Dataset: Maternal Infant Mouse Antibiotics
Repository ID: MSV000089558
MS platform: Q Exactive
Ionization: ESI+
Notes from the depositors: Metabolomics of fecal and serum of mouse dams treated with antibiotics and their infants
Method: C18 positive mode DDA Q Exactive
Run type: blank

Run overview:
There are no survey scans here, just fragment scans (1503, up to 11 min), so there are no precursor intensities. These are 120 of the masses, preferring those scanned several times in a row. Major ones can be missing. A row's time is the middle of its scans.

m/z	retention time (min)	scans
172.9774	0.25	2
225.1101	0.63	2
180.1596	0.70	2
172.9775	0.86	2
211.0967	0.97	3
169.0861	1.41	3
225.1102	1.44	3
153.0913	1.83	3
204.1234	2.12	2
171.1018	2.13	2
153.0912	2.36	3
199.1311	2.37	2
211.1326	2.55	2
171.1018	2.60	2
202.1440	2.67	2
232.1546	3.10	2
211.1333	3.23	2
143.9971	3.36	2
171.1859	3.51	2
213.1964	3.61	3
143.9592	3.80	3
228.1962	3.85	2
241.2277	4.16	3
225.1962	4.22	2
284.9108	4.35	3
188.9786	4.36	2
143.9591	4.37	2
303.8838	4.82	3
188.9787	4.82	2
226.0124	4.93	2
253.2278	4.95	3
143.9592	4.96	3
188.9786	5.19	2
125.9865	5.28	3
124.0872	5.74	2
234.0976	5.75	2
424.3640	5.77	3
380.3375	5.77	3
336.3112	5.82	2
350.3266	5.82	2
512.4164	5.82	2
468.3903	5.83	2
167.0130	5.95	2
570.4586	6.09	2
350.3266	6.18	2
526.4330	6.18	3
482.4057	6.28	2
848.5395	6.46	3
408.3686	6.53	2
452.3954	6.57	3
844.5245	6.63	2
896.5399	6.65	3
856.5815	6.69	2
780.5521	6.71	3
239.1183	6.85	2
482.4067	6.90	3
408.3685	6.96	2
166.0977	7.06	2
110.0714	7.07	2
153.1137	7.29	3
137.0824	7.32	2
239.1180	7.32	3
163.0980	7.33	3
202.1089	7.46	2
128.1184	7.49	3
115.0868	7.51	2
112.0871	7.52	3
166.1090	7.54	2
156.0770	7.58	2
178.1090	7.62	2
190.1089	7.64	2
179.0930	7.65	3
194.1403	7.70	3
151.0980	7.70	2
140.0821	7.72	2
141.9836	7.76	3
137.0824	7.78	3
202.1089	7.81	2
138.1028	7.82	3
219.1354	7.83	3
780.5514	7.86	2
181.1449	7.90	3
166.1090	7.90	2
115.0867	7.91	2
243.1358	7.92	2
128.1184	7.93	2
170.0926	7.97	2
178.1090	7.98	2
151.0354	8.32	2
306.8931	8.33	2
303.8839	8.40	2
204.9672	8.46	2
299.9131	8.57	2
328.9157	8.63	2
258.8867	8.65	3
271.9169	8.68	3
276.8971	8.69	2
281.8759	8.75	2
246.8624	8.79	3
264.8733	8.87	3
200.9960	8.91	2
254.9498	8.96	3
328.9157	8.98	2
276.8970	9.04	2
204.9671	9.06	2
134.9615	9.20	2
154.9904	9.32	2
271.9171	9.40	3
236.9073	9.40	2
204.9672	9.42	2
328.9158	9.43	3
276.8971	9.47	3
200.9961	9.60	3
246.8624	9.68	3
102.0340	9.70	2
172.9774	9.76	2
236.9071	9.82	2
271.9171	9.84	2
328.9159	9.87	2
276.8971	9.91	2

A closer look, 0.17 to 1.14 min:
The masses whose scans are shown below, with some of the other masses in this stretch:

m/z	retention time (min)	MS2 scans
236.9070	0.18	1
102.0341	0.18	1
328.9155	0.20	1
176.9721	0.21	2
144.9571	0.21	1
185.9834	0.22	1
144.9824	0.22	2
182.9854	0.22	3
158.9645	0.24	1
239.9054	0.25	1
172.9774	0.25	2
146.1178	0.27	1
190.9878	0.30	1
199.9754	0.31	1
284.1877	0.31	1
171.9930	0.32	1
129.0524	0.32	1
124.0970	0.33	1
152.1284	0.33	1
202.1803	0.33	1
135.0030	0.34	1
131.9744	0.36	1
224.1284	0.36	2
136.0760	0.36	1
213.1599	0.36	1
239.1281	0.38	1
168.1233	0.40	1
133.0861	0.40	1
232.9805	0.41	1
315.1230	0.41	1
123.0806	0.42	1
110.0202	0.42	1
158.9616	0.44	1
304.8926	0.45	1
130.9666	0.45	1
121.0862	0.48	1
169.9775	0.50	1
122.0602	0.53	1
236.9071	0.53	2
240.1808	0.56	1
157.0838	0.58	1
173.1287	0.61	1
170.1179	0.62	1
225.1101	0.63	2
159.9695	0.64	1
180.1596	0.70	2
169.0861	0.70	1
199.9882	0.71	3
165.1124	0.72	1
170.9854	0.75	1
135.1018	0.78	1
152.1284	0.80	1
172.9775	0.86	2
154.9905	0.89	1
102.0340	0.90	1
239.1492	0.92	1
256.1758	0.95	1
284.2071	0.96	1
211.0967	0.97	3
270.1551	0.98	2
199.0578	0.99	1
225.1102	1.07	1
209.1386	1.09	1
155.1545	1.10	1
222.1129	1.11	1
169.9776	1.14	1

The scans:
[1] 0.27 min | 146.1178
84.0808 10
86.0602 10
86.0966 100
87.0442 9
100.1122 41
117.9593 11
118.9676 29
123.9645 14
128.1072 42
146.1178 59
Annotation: Ion formula C7H16NO2+; adduct and structure open. (p = 1.00).
Fragment ions:
- 146.1178 = C7H16NO2+ (precursor)
- 128.1072 = C7H14NO+
- 100.1122 = C6H14N+
- 87.0442 = C4H7O2+
- 86.0966 = C5H12N+
- 86.0602 = C4H8NO+
- 84.0808 = C5H10N+

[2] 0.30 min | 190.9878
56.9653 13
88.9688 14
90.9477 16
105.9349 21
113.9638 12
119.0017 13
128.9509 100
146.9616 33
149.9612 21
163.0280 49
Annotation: Likely inorganic or metal-containing ion. (p = 0.80)

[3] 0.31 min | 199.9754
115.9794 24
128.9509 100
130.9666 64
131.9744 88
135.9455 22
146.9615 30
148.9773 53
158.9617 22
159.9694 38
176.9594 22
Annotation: Likely inorganic or metal-containing ion. (p = 0.80)

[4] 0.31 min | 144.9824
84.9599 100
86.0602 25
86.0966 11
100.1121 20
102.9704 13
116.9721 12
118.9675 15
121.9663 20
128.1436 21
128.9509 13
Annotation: Likely inorganic or metal-containing ion. (p = 0.80)

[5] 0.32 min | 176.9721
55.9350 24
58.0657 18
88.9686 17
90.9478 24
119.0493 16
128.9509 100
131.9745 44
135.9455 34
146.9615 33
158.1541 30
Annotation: Likely inorganic or metal-containing ion. (p = 0.80)

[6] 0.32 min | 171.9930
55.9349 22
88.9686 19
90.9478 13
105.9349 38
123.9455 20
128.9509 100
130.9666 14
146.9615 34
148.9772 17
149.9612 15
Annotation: Likely inorganic or metal-containing ion. (p = 0.80)

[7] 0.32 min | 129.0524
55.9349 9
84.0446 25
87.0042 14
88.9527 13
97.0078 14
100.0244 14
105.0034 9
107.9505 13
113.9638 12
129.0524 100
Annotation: Neutral losses: C3H6 to 87.0042. Fragments with one fitting formula: 84.0446 C4H6NO+. Commonly read as 84.0446 (glutamate or glutamine fragment), though other structures fit.

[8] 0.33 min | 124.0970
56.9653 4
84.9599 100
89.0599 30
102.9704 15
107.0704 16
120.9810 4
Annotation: Ion formula C4H14NO3+; adduct and structure open. Some main peaks are unassigned, so the spectrum may be mixed.

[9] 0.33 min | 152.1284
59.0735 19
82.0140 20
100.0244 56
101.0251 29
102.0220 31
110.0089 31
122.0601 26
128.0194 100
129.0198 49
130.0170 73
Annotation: Likely formula C6H14O3 ([M+NH4]+, ion C6H18NO3+). Some main peaks are unassigned, so the spectrum may be mixed.

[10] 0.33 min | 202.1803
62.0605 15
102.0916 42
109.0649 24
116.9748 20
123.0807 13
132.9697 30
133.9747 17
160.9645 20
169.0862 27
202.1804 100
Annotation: [M+H]+ of C11H23NO2; a weak lead is 4-Hydroxy-1-(2-hydroxyethyl)-2,2,6,6-tetramethylpiperidine, CC1(C)CC(O)CC(C)(C)N1CCO or something close to it.

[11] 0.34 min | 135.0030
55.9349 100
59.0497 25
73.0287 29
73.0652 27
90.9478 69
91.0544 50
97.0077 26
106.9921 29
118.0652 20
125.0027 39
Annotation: No annotation.

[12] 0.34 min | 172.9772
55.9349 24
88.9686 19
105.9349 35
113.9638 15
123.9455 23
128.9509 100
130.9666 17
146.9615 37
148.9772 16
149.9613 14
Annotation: Likely inorganic or metal-containing ion. (p = 0.80)

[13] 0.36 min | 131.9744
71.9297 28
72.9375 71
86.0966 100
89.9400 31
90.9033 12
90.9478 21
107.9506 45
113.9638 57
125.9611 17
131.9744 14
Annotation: Reads as iron adduct ion (FeC2H6NO2+). (p = 0.97)

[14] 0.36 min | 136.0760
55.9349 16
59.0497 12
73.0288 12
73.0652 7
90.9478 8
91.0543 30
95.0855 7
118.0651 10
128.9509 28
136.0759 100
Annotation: Ion formula C8H10NO+; adduct and structure open.

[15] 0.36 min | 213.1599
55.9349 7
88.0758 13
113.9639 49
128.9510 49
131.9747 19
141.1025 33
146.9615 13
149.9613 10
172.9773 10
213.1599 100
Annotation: Tentative composition C11H21N2O2+.

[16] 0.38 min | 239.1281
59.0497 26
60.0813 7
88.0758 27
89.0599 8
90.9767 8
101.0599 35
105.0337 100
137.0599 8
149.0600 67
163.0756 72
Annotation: Tentative composition C13H19O4+. (p = 0.71).
Fragment ions:
- 163.0756 = C10H11O2+
- 149.0600 = C9H9O2+
- 137.0599 = C8H9O2+
- 105.0337 = C7H5O+
- 101.0599 = C5H9O2+
- 89.0599 = C4H9O2+
- 59.0497 = C3H7O+

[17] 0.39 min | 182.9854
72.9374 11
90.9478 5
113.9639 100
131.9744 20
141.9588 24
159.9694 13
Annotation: Likely inorganic or metal-containing ion. (p = 0.80)

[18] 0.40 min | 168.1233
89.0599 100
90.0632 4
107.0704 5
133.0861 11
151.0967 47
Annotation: [M+NH4]+ of C6H14O4, probably Triethylene glycol, OCCOCCOCCO. (p = 0.80). Class: Organooxygen compounds.
Candidates for C6H14O4 [M+NH4]+, with the chance of each:
- Triethylene glycol, OCCOCCOCCO 80%
- none of these 20%
Fragment ions:
- 151.0967 = C6H15O4+
- 133.0861 = C6H13O3+
- 107.0704 = C4H11O3+ (*OCCOCCO)
- 89.0599 = C4H9O2+ (*CCOCCO)

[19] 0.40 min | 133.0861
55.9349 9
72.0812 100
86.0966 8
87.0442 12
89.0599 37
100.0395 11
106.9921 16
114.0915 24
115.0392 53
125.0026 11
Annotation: Ion formula C6H13O3+; adduct and structure open. May be an in-source fragment. Some main peaks are unassigned, so the spectrum may be mixed.

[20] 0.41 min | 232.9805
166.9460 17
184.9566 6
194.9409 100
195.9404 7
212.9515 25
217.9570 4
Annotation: Likely inorganic or metal-containing ion. (p = 0.80)

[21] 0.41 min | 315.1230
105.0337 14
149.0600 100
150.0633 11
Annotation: [M+H]+ of C18H18O5, probably Diethylene glycol dibenzoate, O=C(OCCOCCOC(=O)c1ccccc1)c1ccccc1. (p = 0.84).
Candidates for C18H18O5 [M+H]+, with the chance of each:
- Diethylene glycol dibenzoate, O=C(OCCOCCOC(=O)c1ccccc1)c1ccccc1 84%
- none of these 16%
Fragment ions:
- 149.0600 = C9H9O2+ (*CCOC(=O)c1ccccc1)
- 105.0337 = C7H5O+ benzoyl

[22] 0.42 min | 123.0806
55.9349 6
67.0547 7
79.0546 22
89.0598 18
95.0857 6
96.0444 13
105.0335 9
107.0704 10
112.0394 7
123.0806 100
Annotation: Ion formula C8H11O+; adduct and structure open. May be an in-source fragment.

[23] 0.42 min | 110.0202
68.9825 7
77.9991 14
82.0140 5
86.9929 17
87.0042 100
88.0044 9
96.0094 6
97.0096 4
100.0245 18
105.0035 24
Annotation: Likely inorganic or metal-containing ion. (p = 0.65)

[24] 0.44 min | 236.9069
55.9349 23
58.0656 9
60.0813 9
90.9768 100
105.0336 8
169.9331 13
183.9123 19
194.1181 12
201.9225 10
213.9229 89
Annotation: Likely inorganic or metal-containing ion. (p = 0.80)

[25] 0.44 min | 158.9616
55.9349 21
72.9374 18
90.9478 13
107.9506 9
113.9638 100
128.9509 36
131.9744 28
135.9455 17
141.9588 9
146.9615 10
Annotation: Likely salt cluster ion. (p = 0.80)

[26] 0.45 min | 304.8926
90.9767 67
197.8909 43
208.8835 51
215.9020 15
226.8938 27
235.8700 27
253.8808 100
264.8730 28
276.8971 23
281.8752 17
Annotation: Likely inorganic or metal-containing ion. (p = 0.80)

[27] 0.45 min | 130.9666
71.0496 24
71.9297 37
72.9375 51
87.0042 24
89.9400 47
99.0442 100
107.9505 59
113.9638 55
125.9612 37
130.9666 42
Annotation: Likely inorganic or metal-containing ion. (p = 0.80)

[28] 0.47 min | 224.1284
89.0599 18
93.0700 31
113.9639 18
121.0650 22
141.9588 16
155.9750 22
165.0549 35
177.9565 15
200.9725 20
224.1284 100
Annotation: Ion formula C12H18NO3+; adduct and structure open. (p = 1.00).
Fragment ions:
- 224.1284 = C12H18NO3+ (precursor)
- 165.0549 = C9H9O3+
- 121.0650 = C8H9O+
- 93.0700 = C7H9+

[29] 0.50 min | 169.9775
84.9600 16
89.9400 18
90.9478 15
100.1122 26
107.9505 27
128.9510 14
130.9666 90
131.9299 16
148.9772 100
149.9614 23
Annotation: Likely inorganic or metal-containing ion. (p = 0.80)

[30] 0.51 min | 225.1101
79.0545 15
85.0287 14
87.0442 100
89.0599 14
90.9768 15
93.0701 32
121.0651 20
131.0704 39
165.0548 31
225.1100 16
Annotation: Tentative composition C10H18NaO4+. The call may need more than this one scan. (p = 0.67).
Fragment ions:
- 225.1100 = C10H18NaO4+ (precursor)
- 131.0704 = C6H11O3+
- 121.0651 = C8H9O+
- 93.0701 = C7H9+
- 89.0599 = C4H9O2+
- 87.0442 = C4H7O2+
- 85.0287 = C4H5O2+
- 79.0545 = C6H7+

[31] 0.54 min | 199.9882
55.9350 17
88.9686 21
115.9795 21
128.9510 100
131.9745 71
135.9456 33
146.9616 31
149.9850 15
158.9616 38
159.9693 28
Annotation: Likely inorganic or metal-containing ion. (p = 0.80)

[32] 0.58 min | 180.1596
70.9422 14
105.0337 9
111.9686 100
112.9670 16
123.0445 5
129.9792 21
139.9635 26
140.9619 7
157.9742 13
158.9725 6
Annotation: Likely inorganic or metal-containing ion. (p = 0.80)

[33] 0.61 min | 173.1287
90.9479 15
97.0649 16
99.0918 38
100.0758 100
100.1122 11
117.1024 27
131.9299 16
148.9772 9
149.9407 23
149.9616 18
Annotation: Likely formula C8H16N2O2 ([M+H]+, ion C8H17N2O2+). (p = 0.98). Class: Carboxylic acids and derivatives.
Candidates for C8H16N2O2 [M+H]+, with the chance of each:
- N-[2-(propanoylamino)ethyl]propanamide, CCC(=O)NCCNC(=O)CC 13%
- none of these 87%
Fragment ions:
- 117.1024 = C5H13N2O+
- 100.1122 = C6H14N+
- 100.0758 = C5H10NO+
- 99.0918 = C5H11N2+
- 97.0649 = C6H9O+

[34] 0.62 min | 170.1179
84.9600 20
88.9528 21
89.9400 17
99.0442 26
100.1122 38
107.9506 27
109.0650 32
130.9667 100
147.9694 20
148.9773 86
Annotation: Tentative composition C9H16NO2+. Some main peaks are unassigned, so the spectrum may be mixed.

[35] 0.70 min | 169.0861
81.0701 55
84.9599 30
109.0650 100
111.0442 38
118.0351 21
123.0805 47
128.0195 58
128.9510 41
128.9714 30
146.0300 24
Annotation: Likely formula C9H12O3 ([M+H]+, ion C9H13O3+). (p = 0.94).
Candidates for C9H12O3 [M+H]+, with the chance of each:
- 3-methyl-2-(3-oxobutyl)-2H-furan-5-one, CC(=O)CCC1OC(=O)C=C1C 12%
- 3,5-dimethyl-5-(2-oxopropyl)furan-2-one, CC(=O)CC1(C)C=C(C)C(=O)O1 5%
- CC(=O)CCC1=C(C)COC1=O (in silico) 5%
- none of these 78%
Fragment ions:
- 123.0805 = C8H11O+
- 111.0442 = C6H7O2+
- 109.0650 = C7H9O+
- 81.0701 = C6H9+

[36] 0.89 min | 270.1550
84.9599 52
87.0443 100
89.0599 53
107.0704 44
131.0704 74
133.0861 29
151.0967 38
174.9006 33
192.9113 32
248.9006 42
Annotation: Tentative composition C10H24NO7+. (p = 0.61).
Fragment ions:
- 151.0967 = C6H15O4+
- 133.0861 = C6H13O3+
- 131.0704 = C6H11O3+
- 107.0704 = C4H11O3+
- 89.0599 = C4H9O2+
- 87.0443 = C4H7O2+

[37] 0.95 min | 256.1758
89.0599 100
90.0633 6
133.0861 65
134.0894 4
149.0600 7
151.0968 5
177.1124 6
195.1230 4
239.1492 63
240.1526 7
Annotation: pentaethylene glycol, OCCOCCOCCOCCOCCO; C10H22O6, [M+NH4]+. No standard was run. (p = 0.91). Class: Organooxygen compounds.
Candidates for C10H22O6 [M+NH4]+, with the chance of each:
- pentaethylene glycol, OCCOCCOCCOCCOCCO 91%
- none of these 9%
Fragment ions:
- 239.1492 = C10H23O6+
- 195.1230 = C8H19O5+ (*OCCOCCOCCOCCO)
- 177.1124 = C8H17O4+ (*CCOCCOCCOCCO)
- 151.0968 = C6H15O4+ (*OCCOCCOCCO)
- 133.0861 = C6H13O3+ (*CCOCCOCCO)
- 89.0599 = C4H9O2+ (*CCOCCO)

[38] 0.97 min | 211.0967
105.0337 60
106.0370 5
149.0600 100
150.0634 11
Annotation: Likely formula C11H14O4 ([M+H]+, ion C11H15O4+). (p = 0.99). Class: Benzene and substituted derivatives.
Candidates for C11H14O4 [M+H]+, with the chance of each:
- 2-(2-Hydroxyethoxy)ethyl benzoate, O=C(OCCOCCO)c1ccccc1 57%
- none of these 43%
Fragment ions:
- 149.0600 = C9H9O2+
- 105.0337 = C7H5O+

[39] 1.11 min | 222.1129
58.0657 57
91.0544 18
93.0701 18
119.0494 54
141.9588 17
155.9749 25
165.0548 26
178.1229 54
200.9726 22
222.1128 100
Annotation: Ion formula C12H16NO3+; adduct and structure open. (p = 1.00).
Fragment ions:
- 222.1128 = C12H16NO3+ (precursor)
- 178.1229 = C11H16NO+
- 165.0548 = C9H9O3+
- 119.0494 = C8H7O+
- 93.0701 = C7H9+
- 91.0544 = C7H7+
- 58.0657 = C3H8N+

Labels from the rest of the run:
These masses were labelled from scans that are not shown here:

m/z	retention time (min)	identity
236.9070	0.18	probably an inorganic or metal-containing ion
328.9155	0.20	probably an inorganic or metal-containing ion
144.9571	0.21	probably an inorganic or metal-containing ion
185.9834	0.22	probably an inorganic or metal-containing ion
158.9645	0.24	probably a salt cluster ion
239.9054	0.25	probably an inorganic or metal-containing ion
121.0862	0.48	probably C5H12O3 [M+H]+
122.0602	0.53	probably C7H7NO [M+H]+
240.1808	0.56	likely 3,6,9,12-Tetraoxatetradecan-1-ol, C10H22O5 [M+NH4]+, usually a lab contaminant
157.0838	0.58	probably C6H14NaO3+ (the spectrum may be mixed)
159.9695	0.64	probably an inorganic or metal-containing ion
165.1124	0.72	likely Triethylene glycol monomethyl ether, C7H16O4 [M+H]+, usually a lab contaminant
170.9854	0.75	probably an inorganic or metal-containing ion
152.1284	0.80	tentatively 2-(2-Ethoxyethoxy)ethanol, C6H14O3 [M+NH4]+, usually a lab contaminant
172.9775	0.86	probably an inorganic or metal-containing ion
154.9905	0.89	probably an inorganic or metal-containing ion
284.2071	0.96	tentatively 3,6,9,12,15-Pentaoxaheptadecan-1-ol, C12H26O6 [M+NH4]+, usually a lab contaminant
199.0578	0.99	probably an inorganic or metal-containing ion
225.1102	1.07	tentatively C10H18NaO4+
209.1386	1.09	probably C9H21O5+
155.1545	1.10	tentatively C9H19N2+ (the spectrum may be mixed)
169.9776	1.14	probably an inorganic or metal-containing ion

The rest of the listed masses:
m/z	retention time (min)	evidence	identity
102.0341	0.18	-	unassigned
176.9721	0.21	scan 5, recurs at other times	probably an inorganic or metal-containing ion (perhaps background, or a peak's tail)
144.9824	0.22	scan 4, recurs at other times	probably an inorganic or metal-containing ion (perhaps background, or a peak's tail)
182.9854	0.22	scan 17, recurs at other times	probably an inorganic or metal-containing ion (perhaps background, or a peak's tail)
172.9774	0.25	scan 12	probably an inorganic or metal-containing ion
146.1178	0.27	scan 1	C7H16NO2+
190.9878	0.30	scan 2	probably an inorganic or metal-containing ion
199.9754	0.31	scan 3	probably an inorganic or metal-containing ion
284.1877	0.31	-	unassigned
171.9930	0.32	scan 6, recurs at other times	probably an inorganic or metal-containing ion (perhaps background, or a peak's tail)
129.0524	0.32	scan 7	unassigned
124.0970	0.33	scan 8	probably C4H14NO3+ (the spectrum may be mixed)
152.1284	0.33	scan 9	probably C6H14O3 [M+NH4]+ (the spectrum may be mixed)
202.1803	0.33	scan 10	tentatively 4-Hydroxy-1-(2-hydroxyethyl)-2,2,6,6-tetramethylpiperidine or an isomer, C11H23NO2 [M+H]+, usually a lab contaminant
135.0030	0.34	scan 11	unassigned
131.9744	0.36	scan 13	probably an iron adduct ion
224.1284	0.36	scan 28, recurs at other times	C12H18NO3+ (perhaps background, or a peak's tail)
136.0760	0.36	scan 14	probably C8H10NO+
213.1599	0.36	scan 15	tentatively C11H21N2O2+
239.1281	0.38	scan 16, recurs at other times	tentatively C13H19O4+ (perhaps background, or a peak's tail)
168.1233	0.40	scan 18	likely Triethylene glycol, C6H14O4 [M+NH4]+, usually a lab contaminant
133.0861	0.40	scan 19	probably C6H13O3+ (the spectrum may be mixed)
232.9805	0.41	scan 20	probably an inorganic or metal-containing ion
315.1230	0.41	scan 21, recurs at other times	likely Diethylene glycol dibenzoate, C18H18O5 [M+H]+, usually a lab contaminant (perhaps background, or a peak's tail)
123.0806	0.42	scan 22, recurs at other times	probably C8H11O+ (perhaps background, or a peak's tail)
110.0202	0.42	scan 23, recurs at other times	probably an inorganic or metal-containing ion (perhaps background, or a peak's tail)
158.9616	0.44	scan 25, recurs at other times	probably a salt cluster ion (perhaps background, or a peak's tail)
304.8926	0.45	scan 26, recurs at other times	probably an inorganic or metal-containing ion (perhaps background, or a peak's tail)
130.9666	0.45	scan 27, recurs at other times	probably an inorganic or metal-containing ion (perhaps background, or a peak's tail)
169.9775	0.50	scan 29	probably an inorganic or metal-containing ion
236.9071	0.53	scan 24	probably an inorganic or metal-containing ion
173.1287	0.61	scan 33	probably C8H16N2O2 [M+H]+
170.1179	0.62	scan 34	tentatively C9H16NO2+ (the spectrum may be mixed)
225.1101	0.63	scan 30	tentatively C10H18NaO4+
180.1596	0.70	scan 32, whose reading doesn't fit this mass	unassigned
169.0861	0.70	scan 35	probably C9H12O3 [M+H]+
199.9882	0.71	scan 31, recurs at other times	probably an inorganic or metal-containing ion (perhaps background, or a peak's tail)
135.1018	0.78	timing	probably [M+H]+ of the molecule that gives 152.1284 (tentatively 2-(2-Ethoxyethoxy)ethanol), usually a lab contaminant
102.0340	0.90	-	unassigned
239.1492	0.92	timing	probably [M+H]+ of the molecule that gives 256.1758 (pentaethylene glycol), usually a lab contaminant
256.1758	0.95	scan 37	pentaethylene glycol, C10H22O6 [M+NH4]+, usually a lab contaminant
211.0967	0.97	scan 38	probably C11H14O4 [M+H]+
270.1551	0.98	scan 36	tentatively C10H24NO7+
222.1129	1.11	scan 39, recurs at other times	C12H16NO3+ (perhaps background, or a peak's tail)

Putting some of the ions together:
- At 0.80 min, 2 masses probably come from one molecule, tentatively 2-(2-Ethoxyethoxy)ethanol (C6H14O3), usually a lab contaminant: 152.1284 [M+NH4]+ and 135.1018 [M+H]+.
- At 0.95 min, 2 masses probably come from one molecule, pentaethylene glycol (C10H22O6), usually a lab contaminant: 256.1758 [M+NH4]+ and 239.1492 [M+H]+.